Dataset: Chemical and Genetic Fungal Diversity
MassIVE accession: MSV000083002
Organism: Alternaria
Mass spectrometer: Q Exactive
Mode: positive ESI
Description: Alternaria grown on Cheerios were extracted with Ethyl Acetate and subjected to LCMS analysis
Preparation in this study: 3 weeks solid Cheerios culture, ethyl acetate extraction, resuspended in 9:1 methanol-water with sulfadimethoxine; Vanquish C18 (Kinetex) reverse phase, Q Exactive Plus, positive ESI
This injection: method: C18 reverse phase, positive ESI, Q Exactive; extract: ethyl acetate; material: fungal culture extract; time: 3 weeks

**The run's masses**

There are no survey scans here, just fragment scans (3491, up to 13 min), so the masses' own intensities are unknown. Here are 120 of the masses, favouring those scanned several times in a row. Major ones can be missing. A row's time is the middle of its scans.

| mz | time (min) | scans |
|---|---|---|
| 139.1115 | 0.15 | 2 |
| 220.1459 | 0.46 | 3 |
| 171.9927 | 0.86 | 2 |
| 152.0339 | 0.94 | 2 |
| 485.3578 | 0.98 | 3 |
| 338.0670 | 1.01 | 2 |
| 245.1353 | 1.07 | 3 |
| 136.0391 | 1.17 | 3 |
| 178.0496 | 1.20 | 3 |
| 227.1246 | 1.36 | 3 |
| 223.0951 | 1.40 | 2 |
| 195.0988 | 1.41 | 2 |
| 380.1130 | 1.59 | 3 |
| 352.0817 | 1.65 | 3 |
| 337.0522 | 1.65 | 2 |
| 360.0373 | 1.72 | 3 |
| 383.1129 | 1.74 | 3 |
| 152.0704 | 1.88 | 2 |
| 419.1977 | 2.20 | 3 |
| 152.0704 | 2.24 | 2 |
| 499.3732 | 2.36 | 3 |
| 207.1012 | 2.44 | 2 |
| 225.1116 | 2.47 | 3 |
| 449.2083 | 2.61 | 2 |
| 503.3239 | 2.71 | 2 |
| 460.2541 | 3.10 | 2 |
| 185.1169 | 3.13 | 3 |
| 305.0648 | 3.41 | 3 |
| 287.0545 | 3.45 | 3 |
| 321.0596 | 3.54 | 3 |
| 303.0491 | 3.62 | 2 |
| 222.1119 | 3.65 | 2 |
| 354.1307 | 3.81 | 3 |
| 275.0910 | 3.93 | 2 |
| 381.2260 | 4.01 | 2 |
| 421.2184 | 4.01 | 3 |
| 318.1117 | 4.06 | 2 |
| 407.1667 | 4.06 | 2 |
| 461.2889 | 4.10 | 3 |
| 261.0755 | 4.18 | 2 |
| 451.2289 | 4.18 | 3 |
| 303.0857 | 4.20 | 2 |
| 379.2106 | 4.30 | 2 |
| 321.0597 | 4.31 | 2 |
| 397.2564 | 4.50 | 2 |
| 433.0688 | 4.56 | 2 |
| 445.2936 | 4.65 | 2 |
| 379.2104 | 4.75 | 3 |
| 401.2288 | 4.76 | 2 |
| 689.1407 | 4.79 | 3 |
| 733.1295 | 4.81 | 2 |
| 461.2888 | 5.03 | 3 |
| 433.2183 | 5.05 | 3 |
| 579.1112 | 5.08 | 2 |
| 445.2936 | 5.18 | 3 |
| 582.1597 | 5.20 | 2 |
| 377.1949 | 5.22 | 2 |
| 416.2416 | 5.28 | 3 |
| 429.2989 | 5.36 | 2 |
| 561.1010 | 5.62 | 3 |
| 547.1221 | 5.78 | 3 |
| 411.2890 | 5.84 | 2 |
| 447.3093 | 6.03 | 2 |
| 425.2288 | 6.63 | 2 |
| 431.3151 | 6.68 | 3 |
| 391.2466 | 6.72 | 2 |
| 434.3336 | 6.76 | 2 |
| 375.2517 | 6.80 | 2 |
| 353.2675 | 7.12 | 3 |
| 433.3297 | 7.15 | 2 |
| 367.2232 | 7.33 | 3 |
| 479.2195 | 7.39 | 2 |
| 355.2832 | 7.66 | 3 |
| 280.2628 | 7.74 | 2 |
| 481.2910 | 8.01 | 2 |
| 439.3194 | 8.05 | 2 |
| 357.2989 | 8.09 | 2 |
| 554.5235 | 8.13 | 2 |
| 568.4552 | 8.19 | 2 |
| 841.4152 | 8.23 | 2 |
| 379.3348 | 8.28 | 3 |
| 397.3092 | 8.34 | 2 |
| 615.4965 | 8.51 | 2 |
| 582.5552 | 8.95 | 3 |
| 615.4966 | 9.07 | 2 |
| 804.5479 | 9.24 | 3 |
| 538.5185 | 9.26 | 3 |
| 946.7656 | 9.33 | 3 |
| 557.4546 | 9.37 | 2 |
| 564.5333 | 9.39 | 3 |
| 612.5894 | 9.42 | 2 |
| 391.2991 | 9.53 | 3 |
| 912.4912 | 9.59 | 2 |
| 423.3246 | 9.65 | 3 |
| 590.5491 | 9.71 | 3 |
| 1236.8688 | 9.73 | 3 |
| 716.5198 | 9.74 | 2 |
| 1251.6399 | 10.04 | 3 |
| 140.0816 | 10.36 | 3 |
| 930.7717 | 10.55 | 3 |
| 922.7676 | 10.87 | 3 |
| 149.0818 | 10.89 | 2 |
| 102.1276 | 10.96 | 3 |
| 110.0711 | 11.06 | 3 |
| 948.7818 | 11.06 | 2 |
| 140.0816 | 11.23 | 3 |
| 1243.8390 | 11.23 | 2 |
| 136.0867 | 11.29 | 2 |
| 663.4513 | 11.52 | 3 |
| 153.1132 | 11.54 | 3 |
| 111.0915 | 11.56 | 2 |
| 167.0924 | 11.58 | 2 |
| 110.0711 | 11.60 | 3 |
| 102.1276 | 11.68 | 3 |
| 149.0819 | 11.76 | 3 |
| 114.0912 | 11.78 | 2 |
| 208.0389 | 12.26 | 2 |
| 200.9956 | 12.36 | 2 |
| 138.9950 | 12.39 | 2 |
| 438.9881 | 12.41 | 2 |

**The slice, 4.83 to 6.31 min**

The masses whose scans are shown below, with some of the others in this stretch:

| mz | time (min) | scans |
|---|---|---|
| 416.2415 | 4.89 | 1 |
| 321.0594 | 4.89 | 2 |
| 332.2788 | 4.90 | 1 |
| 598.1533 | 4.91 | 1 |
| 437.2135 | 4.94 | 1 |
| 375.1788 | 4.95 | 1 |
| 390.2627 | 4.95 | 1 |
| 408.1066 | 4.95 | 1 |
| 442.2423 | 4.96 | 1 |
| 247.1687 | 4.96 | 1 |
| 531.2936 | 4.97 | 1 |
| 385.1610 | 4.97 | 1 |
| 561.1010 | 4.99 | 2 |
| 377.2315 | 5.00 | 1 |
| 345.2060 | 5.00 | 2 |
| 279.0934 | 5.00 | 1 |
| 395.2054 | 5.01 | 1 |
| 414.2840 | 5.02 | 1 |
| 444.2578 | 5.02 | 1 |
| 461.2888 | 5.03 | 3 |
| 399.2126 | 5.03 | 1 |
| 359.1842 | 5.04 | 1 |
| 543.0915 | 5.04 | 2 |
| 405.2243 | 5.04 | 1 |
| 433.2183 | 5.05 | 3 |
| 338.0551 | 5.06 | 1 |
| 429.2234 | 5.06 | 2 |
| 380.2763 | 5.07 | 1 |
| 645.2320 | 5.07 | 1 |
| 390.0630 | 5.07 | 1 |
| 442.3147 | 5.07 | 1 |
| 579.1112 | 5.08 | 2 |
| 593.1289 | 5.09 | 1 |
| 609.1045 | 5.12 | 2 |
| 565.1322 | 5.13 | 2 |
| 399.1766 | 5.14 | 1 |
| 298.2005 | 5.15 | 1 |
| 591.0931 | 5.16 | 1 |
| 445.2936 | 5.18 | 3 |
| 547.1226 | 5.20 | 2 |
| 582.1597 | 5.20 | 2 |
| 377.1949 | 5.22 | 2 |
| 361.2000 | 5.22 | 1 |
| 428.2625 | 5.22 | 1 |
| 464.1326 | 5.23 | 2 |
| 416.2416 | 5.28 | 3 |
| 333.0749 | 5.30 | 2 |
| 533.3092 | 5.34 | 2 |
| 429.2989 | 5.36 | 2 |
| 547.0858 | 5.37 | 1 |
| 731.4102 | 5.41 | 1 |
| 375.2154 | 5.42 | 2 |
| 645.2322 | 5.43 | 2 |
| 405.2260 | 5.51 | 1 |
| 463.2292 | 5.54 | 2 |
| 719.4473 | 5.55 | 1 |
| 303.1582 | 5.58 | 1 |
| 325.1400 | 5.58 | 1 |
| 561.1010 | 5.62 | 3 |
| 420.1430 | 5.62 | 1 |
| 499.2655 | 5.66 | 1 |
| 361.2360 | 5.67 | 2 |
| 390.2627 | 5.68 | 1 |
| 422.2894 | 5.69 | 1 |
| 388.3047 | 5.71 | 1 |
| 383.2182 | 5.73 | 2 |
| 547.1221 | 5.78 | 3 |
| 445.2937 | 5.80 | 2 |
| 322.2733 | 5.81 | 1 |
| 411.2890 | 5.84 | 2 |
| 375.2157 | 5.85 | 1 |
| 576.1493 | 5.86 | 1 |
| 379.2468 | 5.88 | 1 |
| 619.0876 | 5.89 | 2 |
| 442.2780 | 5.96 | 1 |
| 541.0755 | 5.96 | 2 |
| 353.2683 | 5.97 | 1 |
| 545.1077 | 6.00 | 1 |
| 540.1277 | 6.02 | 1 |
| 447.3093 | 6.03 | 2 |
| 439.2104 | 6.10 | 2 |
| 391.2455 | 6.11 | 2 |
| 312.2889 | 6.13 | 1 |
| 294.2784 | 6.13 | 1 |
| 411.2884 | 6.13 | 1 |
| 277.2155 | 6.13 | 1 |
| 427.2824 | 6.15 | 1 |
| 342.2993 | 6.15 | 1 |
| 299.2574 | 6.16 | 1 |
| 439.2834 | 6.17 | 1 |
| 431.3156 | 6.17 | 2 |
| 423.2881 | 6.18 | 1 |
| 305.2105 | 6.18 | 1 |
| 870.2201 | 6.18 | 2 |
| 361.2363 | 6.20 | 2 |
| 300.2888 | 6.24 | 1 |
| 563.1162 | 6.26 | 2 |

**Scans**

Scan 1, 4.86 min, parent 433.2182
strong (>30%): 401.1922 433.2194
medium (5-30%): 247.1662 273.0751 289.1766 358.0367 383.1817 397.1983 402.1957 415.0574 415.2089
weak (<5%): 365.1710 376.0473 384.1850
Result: Ion C22H34NaO7+, likely [M+Na]+ of C22H34O7; structure open. Confidence 0.73.
Peak formulas, by exact mass: m/z 433.2194 precursor; m/z 415.2089 C22H32NaO6+ (loss of H2O); m/z 401.1922 C21H30NaO6+ (loss of CH4O); m/z 289.1766 C16H26NaO3+; m/z 247.1662 C14H24NaO2+

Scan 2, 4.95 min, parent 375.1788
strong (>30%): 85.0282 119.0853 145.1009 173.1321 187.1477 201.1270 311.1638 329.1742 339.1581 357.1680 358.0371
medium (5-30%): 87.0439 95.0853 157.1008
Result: Ion formula C21H27O6+; adduct and structure open. Confidence 1.00.
Peak formulas, by exact mass: m/z 357.1680 C21H25O5+ (loss of H2O); m/z 339.1581 C21H23O4+ (loss of 2 H2O); m/z 329.1742 C20H25O4+ (loss of CH2O2); m/z 311.1638 C20H23O3+ (loss of CH2O2 + H2O); m/z 201.1270 C14H17O+; m/z 187.1477 C14H19+; m/z 173.1321 C13H17+; m/z 157.1008 C12H13+; m/z 145.1009 C11H13+; m/z 119.0853 C9H11+; m/z 95.0853 C7H11+; m/z 87.0439 C4H7O2+; m/z 85.0282 C4H5O2+

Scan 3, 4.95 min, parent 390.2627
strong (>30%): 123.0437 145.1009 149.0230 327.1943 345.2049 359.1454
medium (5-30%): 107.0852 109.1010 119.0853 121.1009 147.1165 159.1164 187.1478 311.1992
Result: Ion C23H36NO4+, likely [M+NH4]+ of C23H32O4; structure open. Confidence 0.94.
Peak formulas, by exact mass: m/z 345.2049 C21H29O4+ (loss of C2H7N); m/z 327.1943 C21H27O3+; m/z 311.1992 C21H27O2+; m/z 187.1478 C14H19+; m/z 159.1164 C12H15+; m/z 149.0230 C8H5O3+; m/z 147.1165 C11H15+; m/z 145.1009 C11H13+; m/z 123.0437 C7H7O2+; m/z 119.0853 C9H11+; m/z 109.1010 C8H13+; m/z 107.0852 C8H11+

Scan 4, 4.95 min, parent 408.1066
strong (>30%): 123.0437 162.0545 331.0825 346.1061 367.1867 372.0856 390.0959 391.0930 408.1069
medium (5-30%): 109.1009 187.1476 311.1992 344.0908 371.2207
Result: Ion C22H18NO7+, likely [M+H]+ of C22H17NO7; structure open. Confidence 0.78.
Peak formulas, by exact mass: m/z 408.1069 precursor; m/z 390.0959 C22H16NO6+ (loss of H2O); m/z 372.0856 C22H14NO5+ (loss of 2 H2O); m/z 346.1061 C21H16NO4+ (loss of CH2O3); m/z 344.0908 C21H14NO4+ (loss of CH2O2 + H2O); m/z 331.0825 C20H13NO4+•; m/z 162.0545 C9H8NO2+; m/z 123.0437 C7H7O2+

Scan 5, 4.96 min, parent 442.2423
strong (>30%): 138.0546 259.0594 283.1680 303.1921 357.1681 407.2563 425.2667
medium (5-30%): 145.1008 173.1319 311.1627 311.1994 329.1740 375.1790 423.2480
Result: Ion formula C22H36NO8+; adduct and structure open. Confidence 0.97.
Peak formulas, by exact mass: m/z 375.1790 C21H27O6+; m/z 357.1681 C21H25O5+; m/z 329.1740 C20H25O4+; m/z 311.1994 C21H27O2+; m/z 311.1627 C20H23O3+; m/z 283.1680 C19H23O2+; m/z 173.1319 C13H17+; m/z 145.1008 C11H13+

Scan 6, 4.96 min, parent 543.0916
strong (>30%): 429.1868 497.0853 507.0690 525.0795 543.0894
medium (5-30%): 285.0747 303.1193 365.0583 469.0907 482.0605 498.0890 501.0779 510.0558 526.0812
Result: Ion formula C29H19O11+; adduct and structure open. Confidence 0.94.
Peak formulas, by exact mass: m/z 543.0894 precursor; m/z 525.0795 C29H17O10+ (loss of H2O); m/z 507.0690 C29H15O9+ (loss of 2 H2O); m/z 497.0853 C28H17O9+ (loss of CH2O2); m/z 469.0907 C27H17O8+ (loss of C2H2O3)

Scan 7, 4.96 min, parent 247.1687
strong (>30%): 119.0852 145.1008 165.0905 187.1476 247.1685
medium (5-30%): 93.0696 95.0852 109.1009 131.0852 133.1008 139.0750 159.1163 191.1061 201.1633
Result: Ion formula C16H23O2+; adduct and structure open. Confidence 1.00.
Peak formulas, by exact mass: m/z 247.1685 precursor; m/z 201.1633 C15H21+ (loss of CH2O2); m/z 191.1061 C12H15O2+ (loss of C4H8); m/z 187.1476 C14H19+ (loss of C2H4O2); m/z 165.0905 C10H13O2+ (loss of C6H10); m/z 159.1163 C12H15+ (loss of C4H8O2); m/z 145.1008 C11H13+; m/z 139.0750 C8H11O2+; m/z 133.1008 C10H13+; m/z 131.0852 C10H11+; m/z 119.0852 C9H11+; m/z 109.1009 C8H13+; m/z 95.0852 C7H11+; m/z 93.0696 C7H9+

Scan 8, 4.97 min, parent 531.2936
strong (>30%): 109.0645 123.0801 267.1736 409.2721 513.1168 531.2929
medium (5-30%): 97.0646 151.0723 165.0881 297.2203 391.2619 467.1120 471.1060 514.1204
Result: Tentative composition C30H43O8+. Confidence 0.63.
Peak formulas, by exact mass: m/z 531.2929 precursor; m/z 409.2721 C27H37O3+; m/z 391.2619 C27H35O2+; m/z 297.2203 C21H29O+; m/z 267.1736 C19H23O+; m/z 123.0801 C8H11O+; m/z 109.0645 C7H9O+; m/z 97.0646 C6H9O+

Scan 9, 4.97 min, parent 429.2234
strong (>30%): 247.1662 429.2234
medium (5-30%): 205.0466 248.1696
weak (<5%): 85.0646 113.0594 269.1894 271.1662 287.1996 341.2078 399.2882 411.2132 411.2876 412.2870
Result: Ion C23H34NaO6+, likely [M+Na]+ of C23H34O6; structure open. Confidence 0.71.
Peak formulas, by exact mass: m/z 429.2234 precursor; m/z 411.2132 C23H32NaO5+ (loss of H2O); m/z 247.1662 C14H24NaO2+; m/z 205.0466 C9H10NaO4+

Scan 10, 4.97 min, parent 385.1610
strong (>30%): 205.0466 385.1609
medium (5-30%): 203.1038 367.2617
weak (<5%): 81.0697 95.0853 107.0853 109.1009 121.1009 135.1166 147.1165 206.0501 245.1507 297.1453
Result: Ion C20H26NaO6+, likely [M+Na]+ of C20H26O6; structure open. Confidence 0.96.
Peak formulas, by exact mass: m/z 385.1609 precursor; m/z 245.1507 C14H22NaO2+; m/z 205.0466 C9H10NaO4+; m/z 203.1038 C11H16NaO2+

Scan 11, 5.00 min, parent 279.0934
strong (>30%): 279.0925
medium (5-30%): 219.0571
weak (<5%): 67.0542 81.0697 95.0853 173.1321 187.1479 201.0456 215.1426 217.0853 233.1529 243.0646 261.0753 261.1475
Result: Tentative composition C18H16OP+. A better scan would help confirm this.

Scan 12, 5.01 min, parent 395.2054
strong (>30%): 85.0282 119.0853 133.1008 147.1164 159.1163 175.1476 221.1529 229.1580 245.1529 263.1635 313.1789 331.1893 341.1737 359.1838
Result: Ion C21H31O7+, likely [M+H]+ of C21H30O7; structure open. A better scan would help confirm this. Confidence 0.87.
Candidates for C21H30O7 [M+H]+, with the chance of each: 31% Emerone C, Cc1oc(=O)c2c(c1C)OC1(C)C(C2)C(C)C(C)(O)OC1C(O)C(=O)C(C)C; 69% not listed
Peak formulas, by exact mass: m/z 359.1838 C21H27O5+ (loss of 2 H2O); m/z 341.1737 C21H25O4+ (loss of 3 H2O); m/z 331.1893 C20H27O4+ (loss of CH2O2 + H2O); m/z 313.1789 C20H25O3+; m/z 263.1635 C16H23O3+; m/z 245.1529 C16H21O2+; m/z 229.1580 C16H21O+; m/z 221.1529 C14H21O2+; m/z 175.1476 C13H19+; m/z 159.1163 C12H15+; m/z 147.1164 C11H15+; m/z 133.1008 C10H13+; m/z 119.0853 C9H11+; m/z 85.0282 C4H5O2+

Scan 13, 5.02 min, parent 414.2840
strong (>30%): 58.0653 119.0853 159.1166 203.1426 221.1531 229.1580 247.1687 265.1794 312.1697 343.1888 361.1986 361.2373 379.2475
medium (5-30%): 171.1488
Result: Tentative composition C22H40NO6+. Confidence 0.76.
Peak formulas, by exact mass: m/z 379.2475 C22H35O5+ (loss of H2O + NH3); m/z 361.2373 C22H33O4+ (loss of 2 H2O + NH3); m/z 265.1794 C16H25O3+; m/z 221.1531 C14H21O2+; m/z 203.1426 C14H19O+; m/z 159.1166 C12H15+; m/z 119.0853 C9H11+

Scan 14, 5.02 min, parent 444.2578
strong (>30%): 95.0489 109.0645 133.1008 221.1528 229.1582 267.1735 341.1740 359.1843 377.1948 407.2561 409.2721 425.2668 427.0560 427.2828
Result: Tentative composition C22H38NO8+. Confidence 0.81.
Peak formulas, by exact mass: m/z 377.1948 C21H29O6+; m/z 359.1843 C21H27O5+; m/z 341.1740 C21H25O4+; m/z 267.1735 C19H23O+; m/z 229.1582 C16H21O+; m/z 221.1528 C14H21O2+; m/z 133.1008 C10H13+; m/z 109.0645 C7H9O+; m/z 95.0489 C6H7O+

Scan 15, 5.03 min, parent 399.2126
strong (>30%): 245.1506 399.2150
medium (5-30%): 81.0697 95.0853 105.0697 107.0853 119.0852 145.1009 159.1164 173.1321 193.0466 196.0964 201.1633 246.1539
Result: Ion C22H32NaO5+, likely [M+Na]+ of C22H32O5; structure open. Confidence 0.74.
Peak formulas, by exact mass: m/z 399.2150 precursor; m/z 245.1506 C14H22NaO2+; m/z 201.1633 C15H21+; m/z 193.0466 C8H10NaO4+; m/z 173.1321 C13H17+; m/z 159.1164 C12H15+; m/z 145.1009 C11H13+; m/z 119.0852 C9H11+; m/z 107.0853 C8H11+; m/z 105.0697 C8H9+; m/z 95.0853 C7H11+; m/z 81.0697 C6H9+

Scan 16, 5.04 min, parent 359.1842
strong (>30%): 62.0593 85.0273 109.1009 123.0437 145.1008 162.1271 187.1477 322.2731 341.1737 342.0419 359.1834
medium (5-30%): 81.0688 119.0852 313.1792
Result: Comes out with scan 12, and together they fit one molecule, C21H30O7, as [M+H]+ there and [M+H-2H2O]+ here. The ion is then C21H27O5+.
Peak formulas, by exact mass: m/z 359.1834 precursor; m/z 341.1737 C21H25O4+ (loss of H2O); m/z 313.1792 C20H25O3+ (loss of CH2O2); m/z 187.1477 C14H19+; m/z 145.1008 C11H13+; m/z 123.0437 C7H7O2+; m/z 119.0852 C9H11+; m/z 109.1009 C8H13+; m/z 85.0273 C4H5O2+; m/z 81.0688 C6H9+

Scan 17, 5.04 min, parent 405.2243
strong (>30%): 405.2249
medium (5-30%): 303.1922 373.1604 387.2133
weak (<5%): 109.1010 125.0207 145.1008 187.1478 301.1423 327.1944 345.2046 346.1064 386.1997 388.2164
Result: Tentative composition C21H34NaO6+. Confidence 0.83.
Peak formulas, by exact mass: m/z 405.2249 precursor; m/z 387.2133 C21H32NaO5+ (loss of H2O); m/z 345.2046 C21H29O4+; m/z 327.1944 C21H27O3+; m/z 303.1922 C17H28NaO3+; m/z 187.1478 C14H19+; m/z 145.1008 C11H13+; m/z 125.0207 C4H6NaO3+; m/z 109.1010 C8H13+

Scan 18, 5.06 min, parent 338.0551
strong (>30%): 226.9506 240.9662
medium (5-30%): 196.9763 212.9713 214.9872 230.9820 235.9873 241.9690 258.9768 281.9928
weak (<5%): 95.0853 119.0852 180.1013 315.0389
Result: Reads as inorganic or metal-containing ion. Confidence 0.80.

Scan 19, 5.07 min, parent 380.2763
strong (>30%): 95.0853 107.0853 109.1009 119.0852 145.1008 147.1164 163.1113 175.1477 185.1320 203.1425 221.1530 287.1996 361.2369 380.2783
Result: Tentative composition C20H39NNaO4+. Another ion of the same compound would help confirm this. Confidence 0.55.
Peak formulas, by exact mass: m/z 380.2783 precursor; m/z 203.1425 C14H19O+; m/z 185.1320 C14H17+; m/z 175.1477 C13H19+; m/z 163.1113 C11H15O+; m/z 147.1164 C11H15+; m/z 145.1008 C11H13+; m/z 119.0852 C9H11+; m/z 109.1009 C8H13+; m/z 107.0853 C8H11+; m/z 95.0853 C7H11+

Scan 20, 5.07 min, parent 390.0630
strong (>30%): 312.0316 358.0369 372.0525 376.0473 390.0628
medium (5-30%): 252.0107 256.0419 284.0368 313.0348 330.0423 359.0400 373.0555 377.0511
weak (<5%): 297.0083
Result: Ion C18H16NO7S+, likely [M+H]+ of C18H15NO7S; structure open. Confidence 0.81.
Peak formulas, by exact mass: m/z 390.0628 precursor; m/z 376.0473 C17H14NO7S+ (loss of CH2); m/z 372.0525 C18H14NO6S+ (loss of H2O); m/z 358.0369 C17H12NO6S+ (loss of CH4O); m/z 330.0423 C16H12NO5S+ (loss of C2H4O2); m/z 312.0316 C16H10NO4S+ (loss of C2H6O3); m/z 284.0368 C15H10NO3S+; m/z 256.0419 C14H10NO2S+

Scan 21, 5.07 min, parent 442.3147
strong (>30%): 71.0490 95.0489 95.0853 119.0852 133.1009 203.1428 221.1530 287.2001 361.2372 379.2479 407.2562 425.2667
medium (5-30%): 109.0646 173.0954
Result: Ion formula C24H44NO6+; adduct and structure open. A better scan would help confirm this. Confidence 0.92.
Peak formulas, by exact mass: m/z 379.2479 C22H35O5+; m/z 361.2372 C22H33O4+; m/z 221.1530 C14H21O2+; m/z 203.1428 C14H19O+; m/z 173.0954 C12H13O+; m/z 133.1009 C10H13+; m/z 119.0852 C9H11+; m/z 109.0646 C7H9O+; m/z 95.0853 C7H11+; m/z 95.0489 C6H7O+; m/z 71.0490 C4H7O+

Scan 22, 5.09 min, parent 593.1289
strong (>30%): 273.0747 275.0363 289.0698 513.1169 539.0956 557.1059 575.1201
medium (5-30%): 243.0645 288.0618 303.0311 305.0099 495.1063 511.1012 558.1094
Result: Ion C30H25O13+, likely [M+H]+ of C30H24O13; structure open. Confidence 0.85.
Peak formulas, by exact mass: m/z 557.1059 C30H21O11+ (loss of 2 H2O); m/z 539.0956 C30H19O10+ (loss of 3 H2O); m/z 513.1169 C29H21O9+ (loss of CH4O4); m/z 511.1012 C29H19O9+; m/z 495.1063 C29H19O8+; m/z 289.0698 C15H13O6+; m/z 288.0618 C15H12O6+•; m/z 273.0747 C15H13O5+; m/z 243.0645 C14H11O4+

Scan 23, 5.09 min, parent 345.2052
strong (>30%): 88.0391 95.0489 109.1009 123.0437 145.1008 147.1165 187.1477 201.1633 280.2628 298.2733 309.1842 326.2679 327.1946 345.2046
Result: Ion formula C21H29O4+; adduct and structure open. Confidence 1.00.
Peak formulas, by exact mass: m/z 345.2046 precursor; m/z 327.1946 C21H27O3+ (loss of H2O); m/z 309.1842 C21H25O2+ (loss of 2 H2O); m/z 201.1633 C15H21+; m/z 187.1477 C14H19+; m/z 147.1165 C11H15+; m/z 145.1008 C11H13+; m/z 123.0437 C7H7O2+; m/z 109.1009 C8H13+; m/z 95.0489 C6H7O+

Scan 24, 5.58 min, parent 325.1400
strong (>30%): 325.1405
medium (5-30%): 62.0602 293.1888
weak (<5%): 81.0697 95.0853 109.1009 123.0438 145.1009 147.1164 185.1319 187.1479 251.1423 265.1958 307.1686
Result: Ion C18H22NaO4+, likely [M+Na]+ of C18H22O4; structure open. Another ion of the same compound would help confirm this. Confidence 0.85.
Peak formulas, by exact mass: m/z 325.1405 precursor; m/z 251.1423 C18H19O+; m/z 187.1479 C14H19+; m/z 185.1319 C14H17+; m/z 147.1164 C11H15+; m/z 145.1009 C11H13+; m/z 123.0438 C7H7O2+; m/z 109.1009 C8H13+; m/z 95.0853 C7H11+; m/z 81.0697 C6H9+

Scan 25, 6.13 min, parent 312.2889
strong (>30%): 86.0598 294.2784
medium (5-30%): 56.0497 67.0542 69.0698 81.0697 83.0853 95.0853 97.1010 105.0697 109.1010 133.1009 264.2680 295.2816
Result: A weak lead: SPB 19:2;O2, C19H37NO2, [M+H]+. Confidence 0.88.
Peak formulas, by exact mass: m/z 294.2784 C19H36NO+ (loss of H2O); m/z 264.2680 C18H34N+ (loss of CH4O2); m/z 133.1009 C10H13+; m/z 109.1010 C8H13+; m/z 105.0697 C8H9+; m/z 97.1010 C7H13+; m/z 95.0853 C7H11+; m/z 86.0598 C4H8NO+; m/z 83.0853 C6H11+; m/z 81.0697 C6H9+; m/z 69.0698 C5H9+; m/z 67.0542 C5H7+; m/z 56.0497 C3H6N+

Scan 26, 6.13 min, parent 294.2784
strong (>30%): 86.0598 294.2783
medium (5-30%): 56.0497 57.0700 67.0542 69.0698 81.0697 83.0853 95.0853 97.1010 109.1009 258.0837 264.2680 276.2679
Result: Elutes with scan 25, and the two masses fit one molecule, C19H37NO2, as [M+H]+ there and [M+H-H2O]+ here. That would make the ion C19H36NO+.
Peak formulas, by exact mass: m/z 294.2783 precursor; m/z 276.2679 C19H34N+ (loss of H2O); m/z 264.2680 C18H34N+ (loss of CH2O); m/z 109.1009 C8H13+; m/z 97.1010 C7H13+; m/z 95.0853 C7H11+; m/z 86.0598 C4H8NO+; m/z 83.0853 C6H11+; m/z 81.0697 C6H9+; m/z 69.0698 C5H9+; m/z 67.0542 C5H7+; m/z 57.0700 C4H9+; m/z 56.0497 C3H6N+

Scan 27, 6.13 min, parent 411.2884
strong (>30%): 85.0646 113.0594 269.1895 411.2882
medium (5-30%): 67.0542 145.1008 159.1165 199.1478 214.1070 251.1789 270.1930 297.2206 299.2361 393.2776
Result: Ion formula C27H39O3+; adduct and structure open. Confidence 1.00. Likely class: Steroids and steroid derivatives.
Peak formulas, by exact mass: m/z 411.2882 precursor; m/z 393.2776 C27H37O2+ (loss of H2O); m/z 299.2361 C21H31O+; m/z 297.2206 C21H29O+; m/z 269.1895 C19H25O+; m/z 251.1789 C19H23+; m/z 199.1478 C15H19+; m/z 159.1165 C12H15+; m/z 145.1008 C11H13+; m/z 113.0594 C6H9O2+; m/z 85.0646 C5H9O+; m/z 67.0542 C5H7+

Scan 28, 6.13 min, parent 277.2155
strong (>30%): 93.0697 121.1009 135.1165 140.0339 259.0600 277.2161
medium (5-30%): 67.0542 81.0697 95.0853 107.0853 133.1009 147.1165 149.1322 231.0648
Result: Ion formula C18H29O2+; adduct and structure open. Confidence 1.00. Likely class: Fatty Acyls.
Peak formulas, by exact mass: m/z 277.2161 precursor; m/z 149.1322 C11H17+; m/z 147.1165 C11H15+; m/z 135.1165 C10H15+; m/z 133.1009 C10H13+; m/z 107.0853 C8H11+; m/z 95.0853 C7H11+; m/z 93.0697 C7H9+; m/z 81.0697 C6H9+; m/z 67.0542 C5H7+

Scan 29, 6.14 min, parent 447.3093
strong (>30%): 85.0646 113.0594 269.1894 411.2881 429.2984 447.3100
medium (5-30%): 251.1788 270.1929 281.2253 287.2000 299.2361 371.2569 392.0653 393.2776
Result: Ion formula C27H43O5+; adduct and structure open. Confidence 1.00. Likely class: Steroids and steroid derivatives.
Peak formulas, by exact mass: m/z 447.3100 precursor; m/z 429.2984 C27H41O4+ (loss of H2O); m/z 411.2881 C27H39O3+ (loss of 2 H2O); m/z 393.2776 C27H37O2+ (loss of 3 H2O); m/z 371.2569 C24H35O3+ (loss of C3H8O2); m/z 299.2361 C21H31O+; m/z 287.2000 C19H27O2+; m/z 281.2253 C21H29+; m/z 269.1894 C19H25O+; m/z 113.0594 C6H9O2+; m/z 85.0646 C5H9O+

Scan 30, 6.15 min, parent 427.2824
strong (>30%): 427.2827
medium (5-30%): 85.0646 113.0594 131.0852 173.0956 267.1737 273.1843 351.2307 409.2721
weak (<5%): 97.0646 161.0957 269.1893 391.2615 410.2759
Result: Ion formula C27H39O4+; adduct and structure open. Confidence 0.99. Likely class: Steroids and steroid derivatives.
Peak formulas, by exact mass: m/z 427.2827 precursor; m/z 409.2721 C27H37O3+ (loss of H2O); m/z 391.2615 C27H35O2+ (loss of 2 H2O); m/z 351.2307 C24H31O2+ (loss of C3H8O2); m/z 273.1843 C18H25O2+; m/z 269.1893 C19H25O+; m/z 267.1737 C19H23O+; m/z 173.0956 C12H13O+; m/z 161.0957 C11H13O+; m/z 131.0852 C10H11+; m/z 113.0594 C6H9O2+; m/z 97.0646 C6H9O+; m/z 85.0646 C5H9O+

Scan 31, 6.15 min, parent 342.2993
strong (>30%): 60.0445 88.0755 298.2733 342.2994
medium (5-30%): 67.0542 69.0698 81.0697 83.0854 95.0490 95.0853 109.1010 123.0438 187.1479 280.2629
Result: Tentative composition C20H40NO3+. Confidence 0.81.
Peak formulas, by exact mass: m/z 342.2994 precursor; m/z 298.2733 C18H36NO2+ (loss of C2H4O); m/z 280.2629 C18H34NO+ (loss of C2H6O2); m/z 187.1479 C14H19+; m/z 123.0438 C7H7O2+; m/z 109.1010 C8H13+; m/z 95.0853 C7H11+; m/z 95.0490 C6H7O+; m/z 88.0755 C4H10NO+; m/z 83.0854 C6H11+; m/z 81.0697 C6H9+; m/z 69.0698 C5H9+; m/z 67.0542 C5H7+; m/z 60.0445 C2H6NO+

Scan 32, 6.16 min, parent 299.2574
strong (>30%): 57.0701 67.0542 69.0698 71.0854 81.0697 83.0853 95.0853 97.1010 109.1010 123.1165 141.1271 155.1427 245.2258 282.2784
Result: Ion C18H35O3+, likely [M+H]+ of C18H34O3; structure open. Confidence 0.84. Likely class: Fatty Acyls.
Candidates for C18H34O3 [M+H]+, with the chance of each: 46% 9-Oxooctadecanoic acid, CCCCCCCCCC(=O)CCCCCCCC(=O)O; 5% 10-Oxooctadecanoic acid, CCCCCCCCC(=O)CCCCCCCCC(=O)O; 4% FA 18:1+1O, CCCCCCCCC1OC1CCCCCCCC(=O)O; 45% not listed
Peak formulas, by exact mass: m/z 245.2258 C18H29+ (loss of 3 H2O); m/z 155.1427 C10H19O+; m/z 141.1271 C9H17O+; m/z 123.1165 C9H15+; m/z 109.1010 C8H13+; m/z 97.1010 C7H13+; m/z 95.0853 C7H11+; m/z 83.0853 C6H11+; m/z 81.0697 C6H9+; m/z 71.0854 C5H11+; m/z 69.0698 C5H9+; m/z 67.0542 C5H7+; m/z 57.0701 C4H9+

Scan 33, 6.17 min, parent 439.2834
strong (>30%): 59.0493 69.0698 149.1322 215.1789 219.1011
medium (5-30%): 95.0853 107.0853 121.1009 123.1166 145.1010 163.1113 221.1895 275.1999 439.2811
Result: Ion formula C28H39O4+; adduct and structure open. Confidence 0.97.
Peak formulas, by exact mass: m/z 439.2811 precursor; m/z 275.1999 C18H27O2+; m/z 221.1895 C15H25O+; m/z 219.1011 C13H15O3+; m/z 215.1789 C16H23+; m/z 163.1113 C11H15O+; m/z 149.1322 C11H17+; m/z 145.1010 C11H13+; m/z 123.1166 C9H15+; m/z 107.0853 C8H11+; m/z 95.0853 C7H11+; m/z 69.0698 C5H9+; m/z 59.0493 C3H7O+

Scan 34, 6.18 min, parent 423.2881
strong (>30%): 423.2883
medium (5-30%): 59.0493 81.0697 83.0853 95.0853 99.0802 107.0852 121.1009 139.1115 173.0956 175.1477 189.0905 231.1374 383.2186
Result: Tentative composition C28H39O3+. Confidence 0.83.
Peak formulas, by exact mass: m/z 423.2883 precursor; m/z 231.1374 C15H19O2+; m/z 189.0905 C12H13O2+; m/z 175.1477 C13H19+; m/z 173.0956 C12H13O+; m/z 139.1115 C9H15O+; m/z 107.0852 C8H11+; m/z 99.0802 C6H11O+; m/z 95.0853 C7H11+; m/z 83.0853 C6H11+; m/z 81.0697 C6H9+; m/z 59.0493 C3H7O+

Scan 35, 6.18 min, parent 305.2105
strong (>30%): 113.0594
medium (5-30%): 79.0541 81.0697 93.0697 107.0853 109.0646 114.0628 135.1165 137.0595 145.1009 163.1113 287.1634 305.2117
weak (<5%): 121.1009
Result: Ion formula C19H29O3+; adduct and structure open. Confidence 1.00.
Peak formulas, by exact mass: m/z 305.2117 precursor; m/z 163.1113 C11H15O+; m/z 145.1009 C11H13+; m/z 137.0595 C8H9O2+; m/z 135.1165 C10H15+; m/z 113.0594 C6H9O2+; m/z 109.0646 C7H9O+; m/z 107.0853 C8H11+; m/z 93.0697 C7H9+; m/z 81.0697 C6H9+; m/z 79.0541 C6H7+

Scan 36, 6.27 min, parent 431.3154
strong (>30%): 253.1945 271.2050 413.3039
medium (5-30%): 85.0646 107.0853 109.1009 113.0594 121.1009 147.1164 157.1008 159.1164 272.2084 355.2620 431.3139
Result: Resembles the [M+H]+ spectrum of diosgenin (CC1CCC2(OC1)OC1CC3C4CC=C5CC(O)CCC5(C)C4CCC3(C)C1C2C, m/z 415.3207); the precursor differs by +O. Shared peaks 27, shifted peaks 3. Formula C27H42O4, [M+H]+. Likely change: an extra oxygen (hydroxylated or oxidized form). The scaffold is a hypothesis.
Peak formulas, by exact mass: m/z 431.3139 precursor; m/z 271.2050 C19H27O+; m/z 253.1945 C19H25+; m/z 159.1164 C12H15+; m/z 157.1008 C12H13+; m/z 147.1164 C11H15+; m/z 109.1009 C8H13+; m/z 107.0853 C8H11+

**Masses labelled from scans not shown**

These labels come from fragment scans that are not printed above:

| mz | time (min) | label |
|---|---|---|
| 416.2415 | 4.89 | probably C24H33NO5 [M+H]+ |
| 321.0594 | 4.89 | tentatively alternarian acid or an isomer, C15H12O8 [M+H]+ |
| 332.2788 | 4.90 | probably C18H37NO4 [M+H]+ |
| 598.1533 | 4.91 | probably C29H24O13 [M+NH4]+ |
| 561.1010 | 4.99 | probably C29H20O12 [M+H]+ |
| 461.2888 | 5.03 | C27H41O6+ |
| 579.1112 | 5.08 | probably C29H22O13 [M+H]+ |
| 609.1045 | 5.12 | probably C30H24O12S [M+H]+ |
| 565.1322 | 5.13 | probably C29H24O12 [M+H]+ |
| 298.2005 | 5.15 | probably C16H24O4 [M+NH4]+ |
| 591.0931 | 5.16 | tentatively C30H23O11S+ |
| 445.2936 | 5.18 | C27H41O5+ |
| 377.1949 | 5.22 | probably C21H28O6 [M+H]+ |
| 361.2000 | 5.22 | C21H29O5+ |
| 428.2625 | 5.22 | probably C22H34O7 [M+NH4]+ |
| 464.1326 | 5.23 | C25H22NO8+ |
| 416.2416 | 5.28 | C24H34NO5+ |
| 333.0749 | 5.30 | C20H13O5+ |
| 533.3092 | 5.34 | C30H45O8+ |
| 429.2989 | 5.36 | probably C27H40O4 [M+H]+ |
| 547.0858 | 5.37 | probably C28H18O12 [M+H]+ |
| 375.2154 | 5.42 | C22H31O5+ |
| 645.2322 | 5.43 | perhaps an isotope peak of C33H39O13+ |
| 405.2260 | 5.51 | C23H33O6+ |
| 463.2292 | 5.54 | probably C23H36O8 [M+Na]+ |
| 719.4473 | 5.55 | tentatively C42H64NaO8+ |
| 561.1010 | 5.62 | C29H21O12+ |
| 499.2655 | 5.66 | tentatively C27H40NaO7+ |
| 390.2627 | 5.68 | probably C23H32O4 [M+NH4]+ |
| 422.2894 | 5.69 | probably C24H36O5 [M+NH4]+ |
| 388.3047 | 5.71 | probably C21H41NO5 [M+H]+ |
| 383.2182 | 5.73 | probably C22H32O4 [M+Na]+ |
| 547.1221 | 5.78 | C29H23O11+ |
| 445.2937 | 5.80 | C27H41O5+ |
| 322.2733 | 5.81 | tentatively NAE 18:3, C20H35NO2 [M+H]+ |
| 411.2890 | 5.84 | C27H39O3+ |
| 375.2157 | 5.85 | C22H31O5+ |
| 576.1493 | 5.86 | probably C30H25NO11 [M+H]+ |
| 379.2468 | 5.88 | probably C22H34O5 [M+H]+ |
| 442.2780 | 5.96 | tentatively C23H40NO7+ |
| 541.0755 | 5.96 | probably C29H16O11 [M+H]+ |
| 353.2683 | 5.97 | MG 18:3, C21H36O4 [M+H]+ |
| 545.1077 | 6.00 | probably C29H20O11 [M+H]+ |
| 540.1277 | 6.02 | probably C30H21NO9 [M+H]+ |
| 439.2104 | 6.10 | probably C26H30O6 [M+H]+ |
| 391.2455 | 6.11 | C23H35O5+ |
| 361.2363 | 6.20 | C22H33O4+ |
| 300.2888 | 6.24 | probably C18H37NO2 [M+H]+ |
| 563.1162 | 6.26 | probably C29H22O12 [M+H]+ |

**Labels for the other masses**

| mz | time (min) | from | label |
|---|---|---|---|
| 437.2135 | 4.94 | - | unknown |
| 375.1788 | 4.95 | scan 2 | C21H27O6+ |
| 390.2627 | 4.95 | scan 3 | probably C23H32O4 [M+NH4]+ |
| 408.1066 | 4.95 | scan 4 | probably C22H17NO7 [M+H]+ |
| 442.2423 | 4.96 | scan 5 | C22H36NO8+ |
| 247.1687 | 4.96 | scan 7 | C16H23O2+ |
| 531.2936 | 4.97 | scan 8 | tentatively C30H43O8+ |
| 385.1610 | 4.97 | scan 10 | probably C20H26O6 [M+Na]+ |
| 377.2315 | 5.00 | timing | probably [M+H]+ of the molecule that gives 399.2126 (C22H32O5) |
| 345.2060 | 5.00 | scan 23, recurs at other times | C21H29O4+ (perhaps background, or a peak's tail) |
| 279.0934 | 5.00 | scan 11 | tentatively C18H16OP+ |
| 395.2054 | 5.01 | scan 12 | probably C21H30O7 [M+H]+ |
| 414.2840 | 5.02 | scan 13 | tentatively C22H40NO6+ |
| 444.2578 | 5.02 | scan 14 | tentatively C22H38NO8+ |
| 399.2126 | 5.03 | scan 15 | probably C22H32O5 [M+Na]+ |
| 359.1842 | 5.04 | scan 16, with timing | probably [M+H-2H2O]+ of the molecule that gives 395.2054 (C21H30O7) |
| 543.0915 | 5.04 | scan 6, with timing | probably [M+H-H2O]+ of the molecule that gives 561.1010 (C29H20O12) |
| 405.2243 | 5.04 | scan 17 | tentatively C21H34NaO6+ |
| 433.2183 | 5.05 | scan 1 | probably C22H34O7 [M+Na]+ |
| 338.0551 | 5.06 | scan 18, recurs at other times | probably an inorganic or metal-containing ion (perhaps background, or a peak's tail) |
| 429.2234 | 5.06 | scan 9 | probably C23H34O6 [M+Na]+ |
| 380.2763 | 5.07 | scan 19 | tentatively C20H39NNaO4+ |
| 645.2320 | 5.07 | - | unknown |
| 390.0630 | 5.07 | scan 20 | probably C18H15NO7S [M+H]+ |
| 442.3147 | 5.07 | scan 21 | probably C24H44NO6+ |
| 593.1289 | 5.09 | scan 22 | probably C30H24O13 [M+H]+ |
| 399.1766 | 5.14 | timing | probably [M+Na]+ of the molecule that gives 377.1949 (C21H28O6) |
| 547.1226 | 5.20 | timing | probably [M+H-H2O]+ of the molecule that gives 565.1322 (C29H24O12) |
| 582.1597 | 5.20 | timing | probably [M+NH4]+ of the molecule that gives 565.1322 (C29H24O12) |
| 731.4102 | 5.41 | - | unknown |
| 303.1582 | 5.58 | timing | probably [M+H]+ of the molecule that gives 325.1400 (C18H22O4) |
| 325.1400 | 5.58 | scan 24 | probably C18H22O4 [M+Na]+ |
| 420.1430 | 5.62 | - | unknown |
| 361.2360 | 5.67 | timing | probably [M+H]+ of the molecule that gives 383.2182 (C22H32O4) |
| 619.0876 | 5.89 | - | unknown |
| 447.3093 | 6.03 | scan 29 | C27H43O5+ |
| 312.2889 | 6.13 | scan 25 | tentatively SPB 19:2;O2, C19H37NO2 [M+H]+ |
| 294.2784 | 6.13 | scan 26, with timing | probably [M+H-H2O]+ of the molecule that gives 312.2889 (tentatively SPB 19:2;O2) |
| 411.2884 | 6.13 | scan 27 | C27H39O3+ |
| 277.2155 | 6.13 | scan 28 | C18H29O2+ |
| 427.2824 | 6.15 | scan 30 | C27H39O4+ |
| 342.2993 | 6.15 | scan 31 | tentatively C20H40NO3+ |
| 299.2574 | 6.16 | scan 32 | probably C18H34O3 [M+H]+ |
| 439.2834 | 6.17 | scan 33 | C28H39O4+ |
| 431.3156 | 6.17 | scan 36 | probably C27H42O4 [M+H]+ |
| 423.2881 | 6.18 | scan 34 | tentatively C28H39O3+ |
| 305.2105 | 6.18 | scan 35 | C19H29O3+ |
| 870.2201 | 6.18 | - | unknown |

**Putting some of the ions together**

- At 4.99 min, 2 masses probably come from one molecule, C29H20O12: 561.1010 [M+H]+ and 543.0915 [M+H-H2O]+.
- At 5.01 min, 2 masses probably come from one molecule, C21H30O7: 395.2054 [M+H]+ and 359.1842 [M+H-2H2O]+.
- At 5.03 min, 2 masses probably come from one molecule, C22H32O5: 399.2126 [M+Na]+ and 377.2315 [M+H]+.
- At 5.13 min, 3 masses probably come from one molecule, C29H24O12: 565.1322 [M+H]+, 582.1597 [M+NH4]+ and 547.1226 [M+H-H2O]+.
- At 5.22 min, 2 masses probably come from one molecule, C21H28O6: 377.1949 [M+H]+ and 399.1766 [M+Na]+.
- At 5.58 min, 2 masses probably come from one molecule, C18H22O4: 325.1400 [M+Na]+ and 303.1582 [M+H]+.
- At 5.73 min, 2 masses probably come from one molecule, C22H32O4: 383.2182 [M+Na]+ and 361.2360 [M+H]+.
- At 6.13 min, 2 masses probably come from one molecule, tentatively SPB 19:2;O2 (C19H37NO2): 312.2889 [M+H]+ and 294.2784 [M+H-H2O]+.